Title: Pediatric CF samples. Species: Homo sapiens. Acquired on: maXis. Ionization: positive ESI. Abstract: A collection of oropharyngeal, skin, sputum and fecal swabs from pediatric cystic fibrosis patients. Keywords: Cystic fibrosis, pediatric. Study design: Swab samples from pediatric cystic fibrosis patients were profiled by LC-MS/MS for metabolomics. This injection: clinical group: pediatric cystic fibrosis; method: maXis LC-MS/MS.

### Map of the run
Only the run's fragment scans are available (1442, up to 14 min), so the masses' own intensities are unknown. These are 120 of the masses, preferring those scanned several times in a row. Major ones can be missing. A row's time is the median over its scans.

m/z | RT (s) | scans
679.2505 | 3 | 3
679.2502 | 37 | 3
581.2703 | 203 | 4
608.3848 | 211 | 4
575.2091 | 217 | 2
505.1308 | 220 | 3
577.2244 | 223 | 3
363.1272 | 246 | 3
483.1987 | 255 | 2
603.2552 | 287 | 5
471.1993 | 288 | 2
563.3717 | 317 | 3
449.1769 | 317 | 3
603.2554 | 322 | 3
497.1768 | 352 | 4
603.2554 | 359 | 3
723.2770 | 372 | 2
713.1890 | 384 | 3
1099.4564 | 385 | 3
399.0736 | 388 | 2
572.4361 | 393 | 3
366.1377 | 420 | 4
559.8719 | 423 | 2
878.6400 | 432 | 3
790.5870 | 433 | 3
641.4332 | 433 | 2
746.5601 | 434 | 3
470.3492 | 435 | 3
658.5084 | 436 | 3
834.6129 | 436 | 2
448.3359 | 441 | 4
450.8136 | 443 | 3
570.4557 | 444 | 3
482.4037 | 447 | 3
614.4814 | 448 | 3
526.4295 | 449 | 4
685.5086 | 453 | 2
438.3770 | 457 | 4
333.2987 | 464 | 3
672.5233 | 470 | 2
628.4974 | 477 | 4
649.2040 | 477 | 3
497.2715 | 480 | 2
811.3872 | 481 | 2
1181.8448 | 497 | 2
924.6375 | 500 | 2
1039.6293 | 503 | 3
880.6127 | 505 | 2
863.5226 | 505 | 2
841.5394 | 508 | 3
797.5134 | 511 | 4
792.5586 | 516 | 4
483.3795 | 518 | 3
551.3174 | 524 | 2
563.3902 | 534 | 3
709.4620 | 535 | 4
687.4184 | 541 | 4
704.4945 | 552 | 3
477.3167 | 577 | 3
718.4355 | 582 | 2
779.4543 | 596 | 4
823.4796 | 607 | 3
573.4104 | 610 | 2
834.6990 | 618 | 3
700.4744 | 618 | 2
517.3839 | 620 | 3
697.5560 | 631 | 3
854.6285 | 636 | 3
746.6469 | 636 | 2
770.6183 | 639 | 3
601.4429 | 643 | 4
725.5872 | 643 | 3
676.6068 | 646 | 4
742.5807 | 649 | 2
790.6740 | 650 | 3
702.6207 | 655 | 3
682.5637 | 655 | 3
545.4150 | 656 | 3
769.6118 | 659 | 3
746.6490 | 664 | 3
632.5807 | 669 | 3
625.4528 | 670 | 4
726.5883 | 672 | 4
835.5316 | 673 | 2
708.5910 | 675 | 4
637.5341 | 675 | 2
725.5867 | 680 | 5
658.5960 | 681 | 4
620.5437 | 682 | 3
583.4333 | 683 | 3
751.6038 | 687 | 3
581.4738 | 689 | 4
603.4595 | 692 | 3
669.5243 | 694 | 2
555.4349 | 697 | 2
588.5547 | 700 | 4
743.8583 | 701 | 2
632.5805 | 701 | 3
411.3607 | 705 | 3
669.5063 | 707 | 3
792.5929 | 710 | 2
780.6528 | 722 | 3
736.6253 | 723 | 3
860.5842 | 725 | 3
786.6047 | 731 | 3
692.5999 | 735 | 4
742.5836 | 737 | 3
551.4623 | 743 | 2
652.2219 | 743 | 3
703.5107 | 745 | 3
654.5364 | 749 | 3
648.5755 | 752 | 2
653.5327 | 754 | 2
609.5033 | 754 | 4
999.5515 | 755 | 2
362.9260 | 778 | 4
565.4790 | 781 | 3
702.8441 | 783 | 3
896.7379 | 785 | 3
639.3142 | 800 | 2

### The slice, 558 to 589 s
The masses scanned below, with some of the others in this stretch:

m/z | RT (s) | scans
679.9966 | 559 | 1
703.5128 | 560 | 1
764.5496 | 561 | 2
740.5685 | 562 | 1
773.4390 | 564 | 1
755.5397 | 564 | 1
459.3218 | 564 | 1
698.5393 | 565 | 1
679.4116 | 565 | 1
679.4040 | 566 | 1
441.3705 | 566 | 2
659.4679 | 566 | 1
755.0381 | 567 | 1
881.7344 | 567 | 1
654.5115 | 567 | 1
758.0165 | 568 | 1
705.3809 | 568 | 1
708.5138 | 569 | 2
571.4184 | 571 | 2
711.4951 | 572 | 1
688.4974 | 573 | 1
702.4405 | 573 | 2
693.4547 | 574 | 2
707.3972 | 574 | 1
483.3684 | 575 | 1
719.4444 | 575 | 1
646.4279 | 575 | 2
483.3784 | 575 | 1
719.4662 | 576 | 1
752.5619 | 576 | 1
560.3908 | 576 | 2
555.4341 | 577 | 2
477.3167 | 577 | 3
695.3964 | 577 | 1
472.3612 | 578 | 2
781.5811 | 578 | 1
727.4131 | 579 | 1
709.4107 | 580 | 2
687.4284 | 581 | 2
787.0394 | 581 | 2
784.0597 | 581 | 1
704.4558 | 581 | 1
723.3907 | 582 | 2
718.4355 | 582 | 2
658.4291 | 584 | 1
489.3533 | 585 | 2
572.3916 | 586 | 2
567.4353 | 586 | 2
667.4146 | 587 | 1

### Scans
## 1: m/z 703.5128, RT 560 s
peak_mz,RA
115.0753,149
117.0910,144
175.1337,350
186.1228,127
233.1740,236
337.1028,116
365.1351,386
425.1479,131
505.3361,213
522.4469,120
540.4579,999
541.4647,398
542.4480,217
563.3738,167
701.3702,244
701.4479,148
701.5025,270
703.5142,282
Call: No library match. No confident formula. Fragments with one fitting formula: 117.0910 C6H13O2+, 115.0753 C6H11O2+.

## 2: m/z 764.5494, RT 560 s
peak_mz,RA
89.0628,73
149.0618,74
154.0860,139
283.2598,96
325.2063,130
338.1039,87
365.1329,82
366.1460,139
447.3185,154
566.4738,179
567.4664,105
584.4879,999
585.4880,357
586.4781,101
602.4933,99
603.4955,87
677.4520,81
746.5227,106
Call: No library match. No confident formula. Neutral losses: C6H12O6 to 584.4879. Fragments with one fitting formula: 154.0860 C8H12NO2+.

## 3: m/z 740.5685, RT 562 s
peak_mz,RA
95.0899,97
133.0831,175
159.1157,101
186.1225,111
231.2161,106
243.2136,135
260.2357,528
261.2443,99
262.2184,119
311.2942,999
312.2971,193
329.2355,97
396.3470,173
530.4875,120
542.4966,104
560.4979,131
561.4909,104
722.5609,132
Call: Ion formula probably C42H78NO9+. A better scan would help confirm this.
Fragment ions:
  m/z 159.1157 C12H15+
  m/z 260.2357 C18H30N+
  m/z 311.2942 C20H39O2+
  m/z 396.3470 C24H46NO3+
  m/z 561.4909 C39H63NO+•

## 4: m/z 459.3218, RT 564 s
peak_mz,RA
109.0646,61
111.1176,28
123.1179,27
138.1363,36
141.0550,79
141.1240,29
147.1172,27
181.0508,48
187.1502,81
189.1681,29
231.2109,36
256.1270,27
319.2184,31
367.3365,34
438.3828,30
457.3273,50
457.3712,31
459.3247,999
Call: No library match. No confident formula. Fragments with one fitting formula: 147.1172 C11H15+, 141.0550 C7H9O3+, 109.0646 C7H9O+.

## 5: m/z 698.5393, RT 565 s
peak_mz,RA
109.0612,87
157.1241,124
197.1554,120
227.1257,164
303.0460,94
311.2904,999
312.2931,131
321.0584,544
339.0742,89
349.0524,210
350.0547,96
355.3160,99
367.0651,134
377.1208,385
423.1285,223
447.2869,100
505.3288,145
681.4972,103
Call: Ion formula probably C36H76NO11+.

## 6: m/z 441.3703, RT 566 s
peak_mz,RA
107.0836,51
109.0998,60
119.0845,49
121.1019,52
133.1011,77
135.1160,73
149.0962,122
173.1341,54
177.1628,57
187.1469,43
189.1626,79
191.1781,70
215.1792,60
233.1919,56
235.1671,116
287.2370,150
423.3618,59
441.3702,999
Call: [M+H]+ of C30H48O2, probably 11-oxo-alpha-amyrin, CC1CCC2(C)CCC3(C)C(=CC(=O)C4C5(C)CCC(O)C(C)(C)C5CCC43C)C2C1C.
Candidates for C30H48O2 [M+H]+, with the chance of each:
  11-oxo-alpha-amyrin, CC1CCC2(C)CCC3(C)C(=CC(=O)C4C5(C)CCC(O)C(C)(C)C5CCC43C)C2C1C: 71%
  11-oxo-beta-amyrin, CC1(C)CCC2(C)CCC3(C)C(=CC(=O)C4C5(C)CCC(O)C(C)(C)C5CCC43C)C2C1: 16%
  something else: 13%
Fragment ions:
  m/z 119.0845 C9H11+
  m/z 133.1011 C10H13+
  m/z 135.1160 C10H15+
  m/z 149.0962 C10H13O+
  m/z 177.1628 C13H21+
  m/z 187.1469 C14H19+
  m/z 189.1626 C14H21+
  m/z 191.1781 C14H23+
  m/z 215.1792 C16H23+
  m/z 287.2370 C20H31O+ loss of C10H18O
  m/z 423.3618 C30H47O+ loss of H2O
  m/z 441.3702 C30H49O2+ precursor

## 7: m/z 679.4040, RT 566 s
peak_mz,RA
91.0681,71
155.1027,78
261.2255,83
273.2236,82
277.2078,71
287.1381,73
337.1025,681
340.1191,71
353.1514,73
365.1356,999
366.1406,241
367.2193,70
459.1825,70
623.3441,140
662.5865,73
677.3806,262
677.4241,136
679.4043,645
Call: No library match. No confident formula. Neutral losses: C4H8 to 623.3441.

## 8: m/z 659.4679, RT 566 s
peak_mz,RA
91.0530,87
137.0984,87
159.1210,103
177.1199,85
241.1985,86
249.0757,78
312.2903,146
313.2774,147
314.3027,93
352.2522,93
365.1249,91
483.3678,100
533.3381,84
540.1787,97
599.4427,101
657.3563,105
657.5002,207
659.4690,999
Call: The ion is C34H68NaO10+. This ion alone may not settle the call.

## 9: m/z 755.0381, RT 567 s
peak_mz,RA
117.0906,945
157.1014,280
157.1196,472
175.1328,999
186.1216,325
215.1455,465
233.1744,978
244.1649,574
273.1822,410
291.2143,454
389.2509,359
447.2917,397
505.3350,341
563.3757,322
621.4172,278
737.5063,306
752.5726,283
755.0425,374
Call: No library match. No confident formula. Fragments with one fitting formula: 157.1014 C12H13+.

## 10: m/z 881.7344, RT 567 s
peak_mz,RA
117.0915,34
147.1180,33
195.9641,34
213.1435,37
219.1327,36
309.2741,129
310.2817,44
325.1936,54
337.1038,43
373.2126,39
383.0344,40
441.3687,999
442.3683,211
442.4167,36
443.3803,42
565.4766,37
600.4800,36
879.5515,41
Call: Appears at about the same time as scan 6, and together they fit one molecule, C30H48O2, as [M+H]+ there and [2M+H]+ here. That would make the ion C60H97O4+.

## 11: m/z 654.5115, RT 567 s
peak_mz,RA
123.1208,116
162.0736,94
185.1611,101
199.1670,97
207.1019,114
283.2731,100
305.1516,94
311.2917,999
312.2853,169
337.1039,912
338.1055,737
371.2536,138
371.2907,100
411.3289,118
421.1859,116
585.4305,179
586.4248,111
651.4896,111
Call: Ion formula probably C34H72NO10+. A better scan would help confirm this.

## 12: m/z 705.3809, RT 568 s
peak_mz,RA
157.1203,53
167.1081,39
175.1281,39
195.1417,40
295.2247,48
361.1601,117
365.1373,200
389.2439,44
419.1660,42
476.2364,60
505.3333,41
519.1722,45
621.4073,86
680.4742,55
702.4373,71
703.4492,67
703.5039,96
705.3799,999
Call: Ion formula probably C36H58NaO12+. A better scan would help confirm this.

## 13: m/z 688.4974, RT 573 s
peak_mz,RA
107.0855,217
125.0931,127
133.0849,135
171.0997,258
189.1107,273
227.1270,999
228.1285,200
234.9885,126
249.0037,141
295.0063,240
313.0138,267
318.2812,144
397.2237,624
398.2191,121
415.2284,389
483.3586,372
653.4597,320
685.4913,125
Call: The ion is C37H70NO10+. A better scan would help confirm this.

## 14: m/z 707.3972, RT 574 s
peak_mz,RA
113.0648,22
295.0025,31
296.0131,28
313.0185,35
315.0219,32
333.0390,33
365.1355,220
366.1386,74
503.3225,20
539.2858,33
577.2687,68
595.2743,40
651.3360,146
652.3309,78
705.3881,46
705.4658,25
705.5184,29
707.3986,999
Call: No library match. No confident formula. Neutral losses: C4H8 to 651.3360.

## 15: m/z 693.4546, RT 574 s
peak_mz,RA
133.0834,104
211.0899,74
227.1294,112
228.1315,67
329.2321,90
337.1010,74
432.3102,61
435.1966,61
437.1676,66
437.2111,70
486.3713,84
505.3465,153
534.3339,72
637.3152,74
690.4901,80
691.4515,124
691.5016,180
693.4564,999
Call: The ion is C37H66NaO10+. A better scan would help confirm this.

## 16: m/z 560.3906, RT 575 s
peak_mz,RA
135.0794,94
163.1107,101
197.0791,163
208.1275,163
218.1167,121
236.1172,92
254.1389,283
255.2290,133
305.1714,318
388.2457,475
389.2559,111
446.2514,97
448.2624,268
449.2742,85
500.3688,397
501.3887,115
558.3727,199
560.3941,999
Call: Likely formula C31H55NO6 ([M+Na]+, ion C31H55NNaO6+). A better scan would help confirm this.
Fragment ions:
  m/z 135.0794 C9H11O+
  m/z 163.1107 C11H15O+
  m/z 218.1167 C13H16NO2+
  m/z 254.1389 C13H20NO4+
  m/z 305.1714 C16H26NaO4+
  m/z 388.2457 C21H35NNaO4+ loss of C10H20O2
  m/z 446.2514 C23H37NNaO6+ loss of C8H18
  m/z 449.2742 C23H40NNaO6+•
  m/z 500.3688 C29H51NNaO4+ loss of C2H4O2
  m/z 501.3887 C30H54NaO4+ loss of CHNO2
  m/z 560.3941 C31H55NNaO6+ precursor

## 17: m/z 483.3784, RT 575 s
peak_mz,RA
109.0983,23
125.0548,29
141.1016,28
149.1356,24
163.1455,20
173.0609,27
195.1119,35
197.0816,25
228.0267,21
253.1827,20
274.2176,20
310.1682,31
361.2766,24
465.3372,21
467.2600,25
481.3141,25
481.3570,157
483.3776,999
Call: Ion formula probably C30H52NaO3+. A better scan would help confirm this.

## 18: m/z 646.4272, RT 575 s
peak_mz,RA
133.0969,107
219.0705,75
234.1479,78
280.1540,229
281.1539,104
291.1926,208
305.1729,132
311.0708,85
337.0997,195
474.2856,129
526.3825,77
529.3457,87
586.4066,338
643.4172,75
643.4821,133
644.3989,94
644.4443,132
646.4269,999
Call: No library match. No confident formula. Neutral losses: C2H4O2 to 586.4066. Fragments with one fitting formula: 133.0969 C5H13N2O2+.

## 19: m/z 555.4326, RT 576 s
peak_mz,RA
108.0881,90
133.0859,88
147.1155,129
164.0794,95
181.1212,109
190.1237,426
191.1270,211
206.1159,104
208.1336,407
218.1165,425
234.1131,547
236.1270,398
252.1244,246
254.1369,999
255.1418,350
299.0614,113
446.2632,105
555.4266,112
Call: Comes out with scan 16, and together they fit one molecule, C31H55NO6, as [M+Na]+ there and [M+NH4]+ here. From this scan alone: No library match. No confident formula. Fragments with one fitting formula: 133.0859 C6H13O3+.

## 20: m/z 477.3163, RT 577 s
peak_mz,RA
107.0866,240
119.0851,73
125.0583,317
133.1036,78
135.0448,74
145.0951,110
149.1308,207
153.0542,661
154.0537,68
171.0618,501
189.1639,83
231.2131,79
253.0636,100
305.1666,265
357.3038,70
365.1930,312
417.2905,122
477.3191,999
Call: Ion formula probably C26H46NaO6+. A better scan would help confirm this.

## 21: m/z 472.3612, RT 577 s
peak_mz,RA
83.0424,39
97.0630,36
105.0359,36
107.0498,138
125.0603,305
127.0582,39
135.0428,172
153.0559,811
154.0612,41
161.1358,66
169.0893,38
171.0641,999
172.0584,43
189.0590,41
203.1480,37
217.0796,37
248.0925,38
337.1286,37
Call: Ion formula probably C26H50NO6+. This ion alone may not settle the call.
Fragment ions:
  m/z 107.0498 C7H7O+
  m/z 125.0603 C7H9O2+
  m/z 135.0428 C8H7O2+
  m/z 153.0559 C11H7N+•
  m/z 171.0641 C8H11O4+

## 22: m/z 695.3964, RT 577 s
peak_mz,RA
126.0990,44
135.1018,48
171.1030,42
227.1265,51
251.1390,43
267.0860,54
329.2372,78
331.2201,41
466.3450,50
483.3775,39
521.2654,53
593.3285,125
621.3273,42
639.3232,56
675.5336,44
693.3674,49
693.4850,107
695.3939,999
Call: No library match. No confident formula. Fragments with one fitting formula: 135.1018 C6H15O3+.

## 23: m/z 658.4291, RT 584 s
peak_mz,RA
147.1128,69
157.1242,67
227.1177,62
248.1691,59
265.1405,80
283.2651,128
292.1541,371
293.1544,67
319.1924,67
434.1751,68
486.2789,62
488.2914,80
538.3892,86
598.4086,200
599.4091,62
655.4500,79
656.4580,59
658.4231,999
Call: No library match. No confident formula. Neutral losses: C2H4O2 to 598.4086.

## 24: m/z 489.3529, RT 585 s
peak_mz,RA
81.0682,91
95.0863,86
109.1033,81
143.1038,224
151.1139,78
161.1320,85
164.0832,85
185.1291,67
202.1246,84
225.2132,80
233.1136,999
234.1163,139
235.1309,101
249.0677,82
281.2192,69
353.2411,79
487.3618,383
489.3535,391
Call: Ion formula probably C28H50NaO5+.
Fragment ions:
  m/z 161.1320 C12H17+
  m/z 233.1136 C12H18NaO3+
  m/z 235.1309 C12H20NaO3+
  m/z 489.3535 C28H50NaO5+ precursor

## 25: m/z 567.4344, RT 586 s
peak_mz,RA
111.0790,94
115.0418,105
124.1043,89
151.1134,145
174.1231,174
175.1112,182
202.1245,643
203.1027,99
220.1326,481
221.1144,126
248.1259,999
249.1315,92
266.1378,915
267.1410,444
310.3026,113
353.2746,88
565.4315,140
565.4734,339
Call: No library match. No confident formula. Fragments with one fitting formula: 174.1231 C7H16N3O2+.

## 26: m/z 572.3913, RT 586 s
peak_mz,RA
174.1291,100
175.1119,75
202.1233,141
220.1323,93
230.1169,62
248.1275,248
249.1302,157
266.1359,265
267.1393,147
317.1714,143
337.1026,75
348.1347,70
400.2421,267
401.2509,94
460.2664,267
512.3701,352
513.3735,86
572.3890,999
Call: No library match. No confident formula. Neutral losses: C2H4O2 to 512.3701.

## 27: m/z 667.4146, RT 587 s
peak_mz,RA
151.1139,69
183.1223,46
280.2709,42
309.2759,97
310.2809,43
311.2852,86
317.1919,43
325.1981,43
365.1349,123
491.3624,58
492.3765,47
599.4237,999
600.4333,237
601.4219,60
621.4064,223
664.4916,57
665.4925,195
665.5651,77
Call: Ion formula probably C38H60NaO8+. A better scan would help confirm this.
Fragment ions:
  m/z 309.2759 C18H38NaO2+
  m/z 317.1919 C14H30NaO6+
  m/z 325.1981 C16H30NaO5+
  m/z 365.1349 C20H22NaO5+

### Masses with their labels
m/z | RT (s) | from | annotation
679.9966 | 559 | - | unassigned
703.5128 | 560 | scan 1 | unassigned
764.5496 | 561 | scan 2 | unassigned
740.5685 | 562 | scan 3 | tentatively C42H78NO9+
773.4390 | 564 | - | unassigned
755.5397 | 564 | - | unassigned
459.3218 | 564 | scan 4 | unassigned
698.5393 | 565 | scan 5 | tentatively C36H76NO11+
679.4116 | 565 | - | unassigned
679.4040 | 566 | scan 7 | unassigned
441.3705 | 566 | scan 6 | likely 11-oxo-alpha-amyrin, C30H48O2 [M+H]+
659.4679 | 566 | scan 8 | probably C34H68NaO10+
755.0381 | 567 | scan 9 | unassigned
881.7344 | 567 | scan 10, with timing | probably [2M+H]+ of the molecule that gives 441.3705 (likely 11-oxo-alpha-amyrin)
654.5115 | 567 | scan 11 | tentatively C34H72NO10+
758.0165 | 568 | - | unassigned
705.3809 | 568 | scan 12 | tentatively C36H58NaO12+
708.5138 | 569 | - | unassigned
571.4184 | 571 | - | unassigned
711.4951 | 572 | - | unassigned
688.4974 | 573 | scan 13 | probably C37H70NO10+
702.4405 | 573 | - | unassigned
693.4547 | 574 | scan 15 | probably C37H66NaO10+
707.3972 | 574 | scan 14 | unassigned
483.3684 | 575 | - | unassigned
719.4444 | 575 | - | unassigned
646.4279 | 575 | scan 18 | unassigned
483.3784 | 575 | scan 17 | tentatively C30H52NaO3+
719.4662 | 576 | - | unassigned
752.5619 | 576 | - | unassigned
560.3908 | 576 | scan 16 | probably C31H55NO6 [M+Na]+
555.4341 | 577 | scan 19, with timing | probably [M+NH4]+ of the molecule that gives 560.3908 (C31H55NO6)
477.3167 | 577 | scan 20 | tentatively C26H46NaO6+
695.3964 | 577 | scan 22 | unassigned
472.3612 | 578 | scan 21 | tentatively C26H50NO6+
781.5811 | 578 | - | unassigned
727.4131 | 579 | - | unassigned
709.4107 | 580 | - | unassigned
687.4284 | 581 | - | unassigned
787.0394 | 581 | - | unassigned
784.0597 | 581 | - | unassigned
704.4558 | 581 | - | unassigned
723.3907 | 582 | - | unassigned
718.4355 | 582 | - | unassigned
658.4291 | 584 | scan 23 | unassigned
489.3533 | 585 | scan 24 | tentatively C28H50NaO5+
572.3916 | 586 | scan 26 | unassigned
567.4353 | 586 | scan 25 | unassigned
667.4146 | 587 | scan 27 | tentatively C38H60NaO8+

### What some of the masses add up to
- At 566 s, 2 masses probably come from one molecule, likely 11-oxo-alpha-amyrin (C30H48O2): 441.3705 [M+H]+ and 881.7344 [2M+H]+.
- At 576 s, 2 masses probably come from one molecule, C31H55NO6: 560.3908 [M+Na]+ and 555.4341 [M+NH4]+.